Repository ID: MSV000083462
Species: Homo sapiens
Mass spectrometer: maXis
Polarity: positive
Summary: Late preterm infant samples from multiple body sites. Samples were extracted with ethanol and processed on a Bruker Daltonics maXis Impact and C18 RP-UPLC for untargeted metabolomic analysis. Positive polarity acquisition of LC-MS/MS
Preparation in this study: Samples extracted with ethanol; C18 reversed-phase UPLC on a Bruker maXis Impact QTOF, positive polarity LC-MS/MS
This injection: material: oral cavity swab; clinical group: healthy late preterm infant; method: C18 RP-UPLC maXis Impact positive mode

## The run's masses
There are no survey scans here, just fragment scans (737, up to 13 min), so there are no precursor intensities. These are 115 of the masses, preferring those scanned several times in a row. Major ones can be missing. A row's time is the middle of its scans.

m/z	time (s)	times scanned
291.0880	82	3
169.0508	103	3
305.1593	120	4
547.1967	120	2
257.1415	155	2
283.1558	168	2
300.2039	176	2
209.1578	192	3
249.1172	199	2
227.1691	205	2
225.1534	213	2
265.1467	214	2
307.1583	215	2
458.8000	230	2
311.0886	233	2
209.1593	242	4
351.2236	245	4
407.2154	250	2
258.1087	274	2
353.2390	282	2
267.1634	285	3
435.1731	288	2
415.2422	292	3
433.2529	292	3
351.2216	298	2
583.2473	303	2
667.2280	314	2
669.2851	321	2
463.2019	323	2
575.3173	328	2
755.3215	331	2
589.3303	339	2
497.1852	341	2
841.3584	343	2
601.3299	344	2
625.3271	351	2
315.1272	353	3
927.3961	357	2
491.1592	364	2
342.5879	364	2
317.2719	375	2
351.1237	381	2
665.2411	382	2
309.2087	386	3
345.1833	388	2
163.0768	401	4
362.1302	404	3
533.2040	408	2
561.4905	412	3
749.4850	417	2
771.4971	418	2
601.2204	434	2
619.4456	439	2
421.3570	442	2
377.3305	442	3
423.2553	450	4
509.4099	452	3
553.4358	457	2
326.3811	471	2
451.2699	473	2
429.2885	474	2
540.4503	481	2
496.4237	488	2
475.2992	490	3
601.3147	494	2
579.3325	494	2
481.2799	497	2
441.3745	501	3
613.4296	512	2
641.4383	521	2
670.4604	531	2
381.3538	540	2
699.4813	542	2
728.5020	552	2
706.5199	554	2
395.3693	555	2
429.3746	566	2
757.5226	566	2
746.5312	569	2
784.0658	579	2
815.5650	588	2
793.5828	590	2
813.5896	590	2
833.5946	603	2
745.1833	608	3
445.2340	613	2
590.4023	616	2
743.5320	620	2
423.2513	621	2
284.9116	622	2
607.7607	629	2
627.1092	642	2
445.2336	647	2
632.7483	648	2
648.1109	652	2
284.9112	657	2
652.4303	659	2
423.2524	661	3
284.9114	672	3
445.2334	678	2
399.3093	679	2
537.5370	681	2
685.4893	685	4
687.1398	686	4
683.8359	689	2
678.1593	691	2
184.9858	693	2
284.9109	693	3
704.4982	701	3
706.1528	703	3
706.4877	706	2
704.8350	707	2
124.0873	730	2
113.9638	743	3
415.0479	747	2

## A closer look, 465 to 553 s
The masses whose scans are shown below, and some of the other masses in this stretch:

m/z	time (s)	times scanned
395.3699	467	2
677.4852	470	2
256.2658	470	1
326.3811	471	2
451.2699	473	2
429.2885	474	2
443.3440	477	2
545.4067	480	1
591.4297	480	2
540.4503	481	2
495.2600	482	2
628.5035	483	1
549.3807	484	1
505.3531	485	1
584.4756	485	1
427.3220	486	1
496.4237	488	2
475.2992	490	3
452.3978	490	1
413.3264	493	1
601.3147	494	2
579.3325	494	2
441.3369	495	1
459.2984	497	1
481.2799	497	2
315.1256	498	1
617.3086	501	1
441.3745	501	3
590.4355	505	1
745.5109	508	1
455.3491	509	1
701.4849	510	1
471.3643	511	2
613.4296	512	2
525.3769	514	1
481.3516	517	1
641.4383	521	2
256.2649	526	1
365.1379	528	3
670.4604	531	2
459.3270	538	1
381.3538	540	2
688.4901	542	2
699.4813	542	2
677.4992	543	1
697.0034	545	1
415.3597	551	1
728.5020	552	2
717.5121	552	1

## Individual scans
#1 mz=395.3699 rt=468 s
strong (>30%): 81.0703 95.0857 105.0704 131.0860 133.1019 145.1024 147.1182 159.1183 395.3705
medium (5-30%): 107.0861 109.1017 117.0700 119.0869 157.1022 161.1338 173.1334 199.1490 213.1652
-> Ion C29H47+, likely [M+H-2H2O]+ of C29H50O2; structure open. Confidence 0.90.
Annotated peaks: 81.0703 C6H9+; 95.0857 C7H11+; 105.0704 C8H9+; 107.0861 C8H11+; 109.1017 C8H13+; 117.0700 C9H9+; 119.0869 C9H11+; 131.0860 C10H11+; 133.1019 C10H13+; 145.1024 C11H13+; 147.1182 C11H15+; 157.1022 C12H13+; 159.1183 C12H15+; 161.1338 C12H17+; 173.1334 C13H17+; 199.1490 C15H19+; 213.1652 C16H21+; 395.3705 C29H47+ (precursor)

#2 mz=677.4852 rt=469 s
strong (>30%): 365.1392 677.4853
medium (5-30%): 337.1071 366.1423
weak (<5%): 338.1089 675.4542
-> Best ion formula, uncertain: C34H70NaO11+. This ion alone may not settle the call.

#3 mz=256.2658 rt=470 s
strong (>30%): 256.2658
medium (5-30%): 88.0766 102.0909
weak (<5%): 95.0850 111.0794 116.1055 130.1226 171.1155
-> [M+H]+ of C16H33NO; probably Palmitamide, CCCCCCCCCCCCCCCC(N)=O or a near isomer. Confidence 0.76.
Annotated peaks: 88.0766 C4H10NO+; 95.0850 C7H11+; 102.0909 C5H12NO+; 111.0794 C7H11O+; 116.1055 C6H14NO+; 130.1226 C7H16NO+; 256.2658 C16H34NO+ (precursor)

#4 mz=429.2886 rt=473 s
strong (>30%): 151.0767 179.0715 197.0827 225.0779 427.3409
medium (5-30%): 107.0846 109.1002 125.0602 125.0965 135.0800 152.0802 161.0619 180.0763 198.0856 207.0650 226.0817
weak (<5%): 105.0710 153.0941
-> Ion C23H41O7+, likely [M+H]+ of C23H40O7; structure open. This scan alone may not settle the call. Confidence 0.72.
Annotated peaks: 105.0710 C8H9+; 107.0846 C8H11+; 109.1002 C8H13+; 125.0602 C7H9O2+; 125.0965 C8H13O+; 135.0800 C9H11O+; 151.0767 C9H11O2+; 161.0619 C10H9O2+; 179.0715 C10H11O3+; 197.0827 C10H13O4+; 207.0650 C11H11O4+; 225.0779 C11H13O5+

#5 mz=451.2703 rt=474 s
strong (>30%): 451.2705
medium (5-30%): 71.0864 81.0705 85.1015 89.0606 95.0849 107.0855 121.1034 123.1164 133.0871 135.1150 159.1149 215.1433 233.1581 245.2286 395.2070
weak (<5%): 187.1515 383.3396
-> Appears at about the same time as scan 4, and the two masses fit one molecule, C23H40O7, as [M+H]+ there and [M+Na]+ here. That would make the ion C23H40NaO7+.
Annotated peaks: 71.0864 C5H11+; 81.0705 C6H9+; 85.1015 C6H13+; 89.0606 C4H9O2+; 107.0855 C8H11+; 133.0871 C6H13O3+; 245.2286 C18H29+; 395.2070 C19H32NaO7+ (C4H8 lost); 451.2705 C23H40NaO7+ (precursor)

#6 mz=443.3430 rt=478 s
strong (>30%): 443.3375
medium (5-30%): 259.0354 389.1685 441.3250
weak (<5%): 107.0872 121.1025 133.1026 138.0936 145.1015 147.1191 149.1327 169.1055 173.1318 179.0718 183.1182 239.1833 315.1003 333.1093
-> Low-mass fragments fit 121.1025 C9H13+, 107.0872 C8H11+.

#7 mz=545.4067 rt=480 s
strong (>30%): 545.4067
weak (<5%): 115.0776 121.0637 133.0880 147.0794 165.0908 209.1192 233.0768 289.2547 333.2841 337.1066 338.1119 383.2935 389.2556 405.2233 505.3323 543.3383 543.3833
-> Best ion formula, uncertain: C28H58NaO8+. This ion alone may not settle the call.

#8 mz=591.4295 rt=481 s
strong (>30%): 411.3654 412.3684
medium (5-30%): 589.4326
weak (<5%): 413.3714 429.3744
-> Ion C35H59O7+, likely [M+H]+ of C35H58O7; structure open. This scan alone may not settle the call. Confidence 0.84.
Annotated peaks: 411.3654 C29H47O+
Candidates for C35H58O7 [M+H]+, with the chance of each: CCC(CCC(C)C1CCC2C3C(=O)C=C4CC(OC5OC(CO)C(O)C(O)C5O)CCC4(C)C3CCC12C)C(C)C 0.38; not listed 0.62

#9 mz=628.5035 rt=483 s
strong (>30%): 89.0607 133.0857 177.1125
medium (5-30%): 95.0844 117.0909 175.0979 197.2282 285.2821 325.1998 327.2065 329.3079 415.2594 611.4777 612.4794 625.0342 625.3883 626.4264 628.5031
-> Ion C32H70NO10+, likely [M+NH4]+ of C32H66O10; structure open. This scan alone may not settle the call. Confidence 0.72.
Annotated peaks: 89.0607 C4H9O2+; 95.0844 C7H11+; 117.0909 C6H13O2+; 133.0857 C6H13O3+; 175.0979 C8H15O4+; 177.1125 C8H17O4+; 197.2282 C14H29+; 285.2821 C18H37O2+; 325.1998 C18H29O5+; 329.3079 C20H41O3+; 415.2594 C18H39O10+; 611.4777 C32H67O10+ (NH3 lost); 628.5031 C32H70NO10+ (precursor)
Candidates for C32H66O10 [M+NH4]+, with the chance of each: CCCCCCCCCCCCCCOCCOCCOCCOCCOCCOCCOCCOCCOCCO 0.35; CCCCCCCCOCCOCCOCCOCCOCCOCCOCCOCCOCCOCCCCCC 0.04; CCCCCCCOCCOCCOCCOCCOCCOCCOCCOCCOCCOCCCCCCC 0.04; not listed 0.57

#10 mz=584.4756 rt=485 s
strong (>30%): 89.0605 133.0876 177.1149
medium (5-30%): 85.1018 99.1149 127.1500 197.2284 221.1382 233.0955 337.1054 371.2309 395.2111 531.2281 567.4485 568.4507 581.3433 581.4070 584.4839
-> Best ion formula, uncertain: C30H66NO9+. This scan alone may not settle the call. Confidence 0.70.
Annotated peaks: 85.1018 C6H13+; 89.0605 C4H9O2+; 127.1500 C9H19+; 133.0876 C6H13O3+; 197.2284 C14H29+; 221.1382 C10H21O5+; 371.2309 C16H35O9+; 567.4485 C30H63O9+ (NH3 lost)

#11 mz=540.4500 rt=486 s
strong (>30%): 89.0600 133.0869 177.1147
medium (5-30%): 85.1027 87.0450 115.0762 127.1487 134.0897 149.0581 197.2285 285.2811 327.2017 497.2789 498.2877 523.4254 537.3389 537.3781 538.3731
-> Composition C28H62NO8+; not identified further. Confidence 0.97. Likely class: Organooxygen compounds. This scan alone may not settle the call.
Annotated peaks: 85.1027 C6H13+; 87.0450 C4H7O2+; 115.0762 C6H11O2+; 127.1487 C9H19+; 149.0581 C9H9O2+; 197.2285 C14H29+; 285.2811 C18H37O2+; 327.2017 C14H31O8+; 523.4254 C28H59O8+ (NH3 lost)

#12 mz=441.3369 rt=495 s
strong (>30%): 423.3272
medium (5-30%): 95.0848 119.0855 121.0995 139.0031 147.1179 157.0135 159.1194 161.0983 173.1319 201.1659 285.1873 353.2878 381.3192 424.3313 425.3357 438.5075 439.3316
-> Composition C29H45O3+; not identified further. Confidence 0.90.
Annotated peaks: 95.0848 C7H11+; 119.0855 C9H11+; 147.1179 C11H15+; 173.1319 C13H17+; 201.1659 C15H21+; 285.1873 C19H25O2+; 353.2878 C25H37O+ (C4H8O2 lost); 381.3192 C27H41O+ (C2H4O2 lost); 423.3272 C29H43O2+ (H2O lost)

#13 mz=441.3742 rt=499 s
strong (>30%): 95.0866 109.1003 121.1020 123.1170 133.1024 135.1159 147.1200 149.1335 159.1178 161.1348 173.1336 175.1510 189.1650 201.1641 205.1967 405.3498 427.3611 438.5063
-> Composition C30H49O2+; not identified further. Confidence 0.99.
Annotated peaks: 95.0866 C7H11+; 109.1003 C8H13+; 121.1020 C9H13+; 123.1170 C9H15+; 133.1024 C10H13+; 135.1159 C10H15+; 149.1335 C11H17+; 159.1178 C12H15+; 173.1336 C13H17+; 189.1650 C14H21+; 201.1641 C15H21+; 205.1967 C15H25+; 405.3498 C30H45+ (2 H2O lost); 427.3611 C29H47O2+ (CH2 lost)
Candidates for C30H48O2 [M+H]+, with the chance of each: 22-Hydoxy-2-hopen-1-one, CC(C)(O)C1CCC2(C)C1CCC1(C)C2CCC2C3(C)C(=O)C=CC(C)(C)C3CCC21C 0.09; Soyaspongenol C, CC1(C)C=CC2(C)CCC3(C)C(=CCC4C5(C)CCC(O)C(C)(CO)C5CCC43C)C2C1 0.05; not listed 0.86

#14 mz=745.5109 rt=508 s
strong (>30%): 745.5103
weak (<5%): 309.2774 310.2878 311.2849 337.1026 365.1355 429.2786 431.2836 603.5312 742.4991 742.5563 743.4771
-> Ion C38H74NaO12+, likely [M+Na]+ of C38H74O12; structure open. This ion alone may not settle the call. Confidence 0.90.
Annotated peaks: 429.2786 C21H42NaO7+; 745.5103 C38H74NaO12+ (precursor)

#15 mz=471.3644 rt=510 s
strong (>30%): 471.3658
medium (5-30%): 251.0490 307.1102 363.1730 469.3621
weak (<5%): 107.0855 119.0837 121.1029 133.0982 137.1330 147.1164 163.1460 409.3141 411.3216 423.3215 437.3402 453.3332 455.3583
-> Low-mass fragments fit 121.1029 C9H13+.

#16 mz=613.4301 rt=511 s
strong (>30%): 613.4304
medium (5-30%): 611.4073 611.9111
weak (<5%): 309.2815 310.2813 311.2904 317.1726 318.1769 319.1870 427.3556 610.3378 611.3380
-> Composition C32H62NaO9+; not identified further. This ion alone may not settle the call.

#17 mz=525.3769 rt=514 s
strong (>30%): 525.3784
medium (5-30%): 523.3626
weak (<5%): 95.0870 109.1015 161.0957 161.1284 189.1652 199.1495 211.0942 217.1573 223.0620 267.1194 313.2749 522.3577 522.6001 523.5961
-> Ion C28H54NaO7+, likely [M+Na]+ of C28H54O7; structure open.

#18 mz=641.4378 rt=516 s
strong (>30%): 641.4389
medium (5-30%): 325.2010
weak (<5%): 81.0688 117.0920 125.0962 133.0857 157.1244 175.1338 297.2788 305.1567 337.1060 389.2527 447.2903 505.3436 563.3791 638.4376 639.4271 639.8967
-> Low-mass fragments fit 157.1244 C9H17O2+.

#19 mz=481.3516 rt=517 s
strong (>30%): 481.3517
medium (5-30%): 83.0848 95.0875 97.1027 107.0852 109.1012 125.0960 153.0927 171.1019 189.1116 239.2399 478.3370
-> Candidate ion formulas, none certain: C28H49O6+ 0.62; C26H50NaO6+ 0.11. If right, neutral C28H48O6, [M+H]+. If C28H49O6+: fragment formulas: 239.2399 C16H31O+, 189.1116 C9H17O4+, 171.1019 C9H15O3+, 153.0927 C9H13O2+, 125.0960 C8H13O+, 109.1012 C8H13+, 107.0852 C8H11+, 97.1027 C7H13+, 95.0875 C7H11+, 83.0848 C6H11+.

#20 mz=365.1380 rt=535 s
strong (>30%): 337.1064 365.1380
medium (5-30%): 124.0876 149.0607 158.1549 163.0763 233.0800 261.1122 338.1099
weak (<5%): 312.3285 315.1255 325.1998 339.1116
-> Best ion formula, uncertain: C20H22NaO5+. This scan alone may not settle the call. Confidence 0.74.
Annotated peaks: 149.0607 C9H9O2+; 163.0763 C10H11O2+; 337.1064 C18H18NaO5+ (C2H4 lost); 365.1380 C20H22NaO5+ (precursor)

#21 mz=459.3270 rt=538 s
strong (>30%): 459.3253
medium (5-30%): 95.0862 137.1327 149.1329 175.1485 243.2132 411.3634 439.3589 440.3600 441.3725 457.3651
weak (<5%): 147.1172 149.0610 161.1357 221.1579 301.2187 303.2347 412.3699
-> Composition C30H44NaO2+; not identified further. This ion alone may not settle the call.

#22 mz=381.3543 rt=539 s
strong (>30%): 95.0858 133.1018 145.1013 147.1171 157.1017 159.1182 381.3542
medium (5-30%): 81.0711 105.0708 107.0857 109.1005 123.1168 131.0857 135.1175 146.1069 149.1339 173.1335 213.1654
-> Ion C28H45+, likely [M+H-2H2O]+ of C28H48O2; structure open. Confidence 0.72.
Annotated peaks: 81.0711 C6H9+; 95.0858 C7H11+; 105.0708 C8H9+; 107.0857 C8H11+; 109.1005 C8H13+; 123.1168 C9H15+; 131.0857 C10H11+; 133.1018 C10H13+; 135.1175 C10H15+; 145.1013 C11H13+; 147.1171 C11H15+; 149.1339 C11H17+; 157.1017 C12H13+; 159.1182 C12H15+; 173.1335 C13H17+; 213.1654 C16H21+; 381.3542 C28H45+ (precursor)

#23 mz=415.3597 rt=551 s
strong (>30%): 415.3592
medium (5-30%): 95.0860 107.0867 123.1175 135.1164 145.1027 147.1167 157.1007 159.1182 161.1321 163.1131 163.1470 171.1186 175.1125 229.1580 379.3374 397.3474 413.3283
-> Best ion formula, uncertain: C28H47O2+. Confidence 0.80. Likely class: Steroids and steroid derivatives.
Annotated peaks: 95.0860 C7H11+; 107.0867 C8H11+; 123.1175 C9H15+; 135.1164 C10H15+; 145.1027 C11H13+; 147.1167 C11H15+; 157.1007 C12H13+; 159.1182 C12H15+; 161.1321 C12H17+; 163.1131 C11H15O+; 163.1470 C12H19+; 171.1186 C13H15+; 175.1125 C12H15O+; 229.1580 C16H21O+; 379.3374 C28H43+ (2 H2O lost); 397.3474 C28H45O+ (H2O lost); 415.3592 C28H47O2+ (precursor)
Candidates for C28H46O2 [M+H]+, with the chance of each: CC(CCCC(C)(C)C)C1CCC2C3C(=O)C=C4CC(O)CCC4(C)C3CCC12C 0.15; CC(C)=C(C)CCC(C)C1C(O)CC2C3CC=C4CC(O)CCC4(C)C3CCC21C 0.04; not listed 0.81

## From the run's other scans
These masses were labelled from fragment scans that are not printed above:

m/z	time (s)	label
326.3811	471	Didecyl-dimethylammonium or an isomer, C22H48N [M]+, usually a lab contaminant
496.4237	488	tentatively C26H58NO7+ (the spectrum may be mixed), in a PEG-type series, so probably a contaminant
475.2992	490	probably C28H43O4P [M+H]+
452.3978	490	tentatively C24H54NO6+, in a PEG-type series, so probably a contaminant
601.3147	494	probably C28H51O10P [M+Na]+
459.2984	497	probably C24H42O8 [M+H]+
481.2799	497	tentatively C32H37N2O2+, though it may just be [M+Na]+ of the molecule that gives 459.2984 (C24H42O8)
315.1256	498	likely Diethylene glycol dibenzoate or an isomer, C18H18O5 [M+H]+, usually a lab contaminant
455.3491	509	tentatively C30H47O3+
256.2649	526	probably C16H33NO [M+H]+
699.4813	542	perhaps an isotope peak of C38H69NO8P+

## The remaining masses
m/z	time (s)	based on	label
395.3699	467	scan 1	probably C29H50O2 [M+H-2H2O]+
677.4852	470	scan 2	tentatively C34H70NaO11+
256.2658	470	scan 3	likely Palmitamide or an isomer, C16H33NO [M+H]+, usually a lab contaminant
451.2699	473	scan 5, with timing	probably [M+Na]+ of the molecule that gives 429.2885 (C23H40O7)
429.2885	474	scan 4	probably C23H40O7 [M+H]+
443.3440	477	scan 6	unassigned
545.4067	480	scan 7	tentatively C28H58NaO8+
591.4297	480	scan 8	probably C35H58O7 [M+H]+
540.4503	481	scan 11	probably C28H62NO8+, in a PEG-type series, so probably a contaminant
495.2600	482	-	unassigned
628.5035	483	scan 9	probably C32H66O10 [M+NH4]+, in a PEG-type series, so probably a contaminant
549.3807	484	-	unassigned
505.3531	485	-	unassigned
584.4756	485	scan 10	tentatively C30H66NO9+, in a PEG-type series, so probably a contaminant
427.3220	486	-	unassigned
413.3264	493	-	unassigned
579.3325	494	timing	probably [M+H]+ of the molecule that gives 601.3147 (C28H51O10P)
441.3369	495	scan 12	C29H45O3+
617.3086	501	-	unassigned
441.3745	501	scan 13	C30H49O2+
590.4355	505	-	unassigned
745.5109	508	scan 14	probably C38H74O12 [M+Na]+
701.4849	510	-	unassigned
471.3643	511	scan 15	unassigned
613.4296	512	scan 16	probably C32H62NaO9+
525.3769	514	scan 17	probably C28H54O7 [M+Na]+
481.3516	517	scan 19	unassigned
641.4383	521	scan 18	unassigned
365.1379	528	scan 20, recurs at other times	tentatively C20H22NaO5+ (perhaps background, or a peak's tail)
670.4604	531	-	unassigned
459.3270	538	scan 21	probably C30H44NaO2+
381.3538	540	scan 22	probably C28H48O2 [M+H-2H2O]+
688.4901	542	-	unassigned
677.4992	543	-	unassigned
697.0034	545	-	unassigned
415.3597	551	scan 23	tentatively C28H47O2+
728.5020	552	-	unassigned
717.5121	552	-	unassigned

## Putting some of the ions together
- At 474 s, 2 masses probably come from one molecule, C23H40O7: 429.2885 [M+H]+ and 451.2699 [M+Na]+.
- At 494 s, 2 masses probably come from one molecule, C28H51O10P: 601.3147 [M+Na]+ and 579.3325 [M+H]+.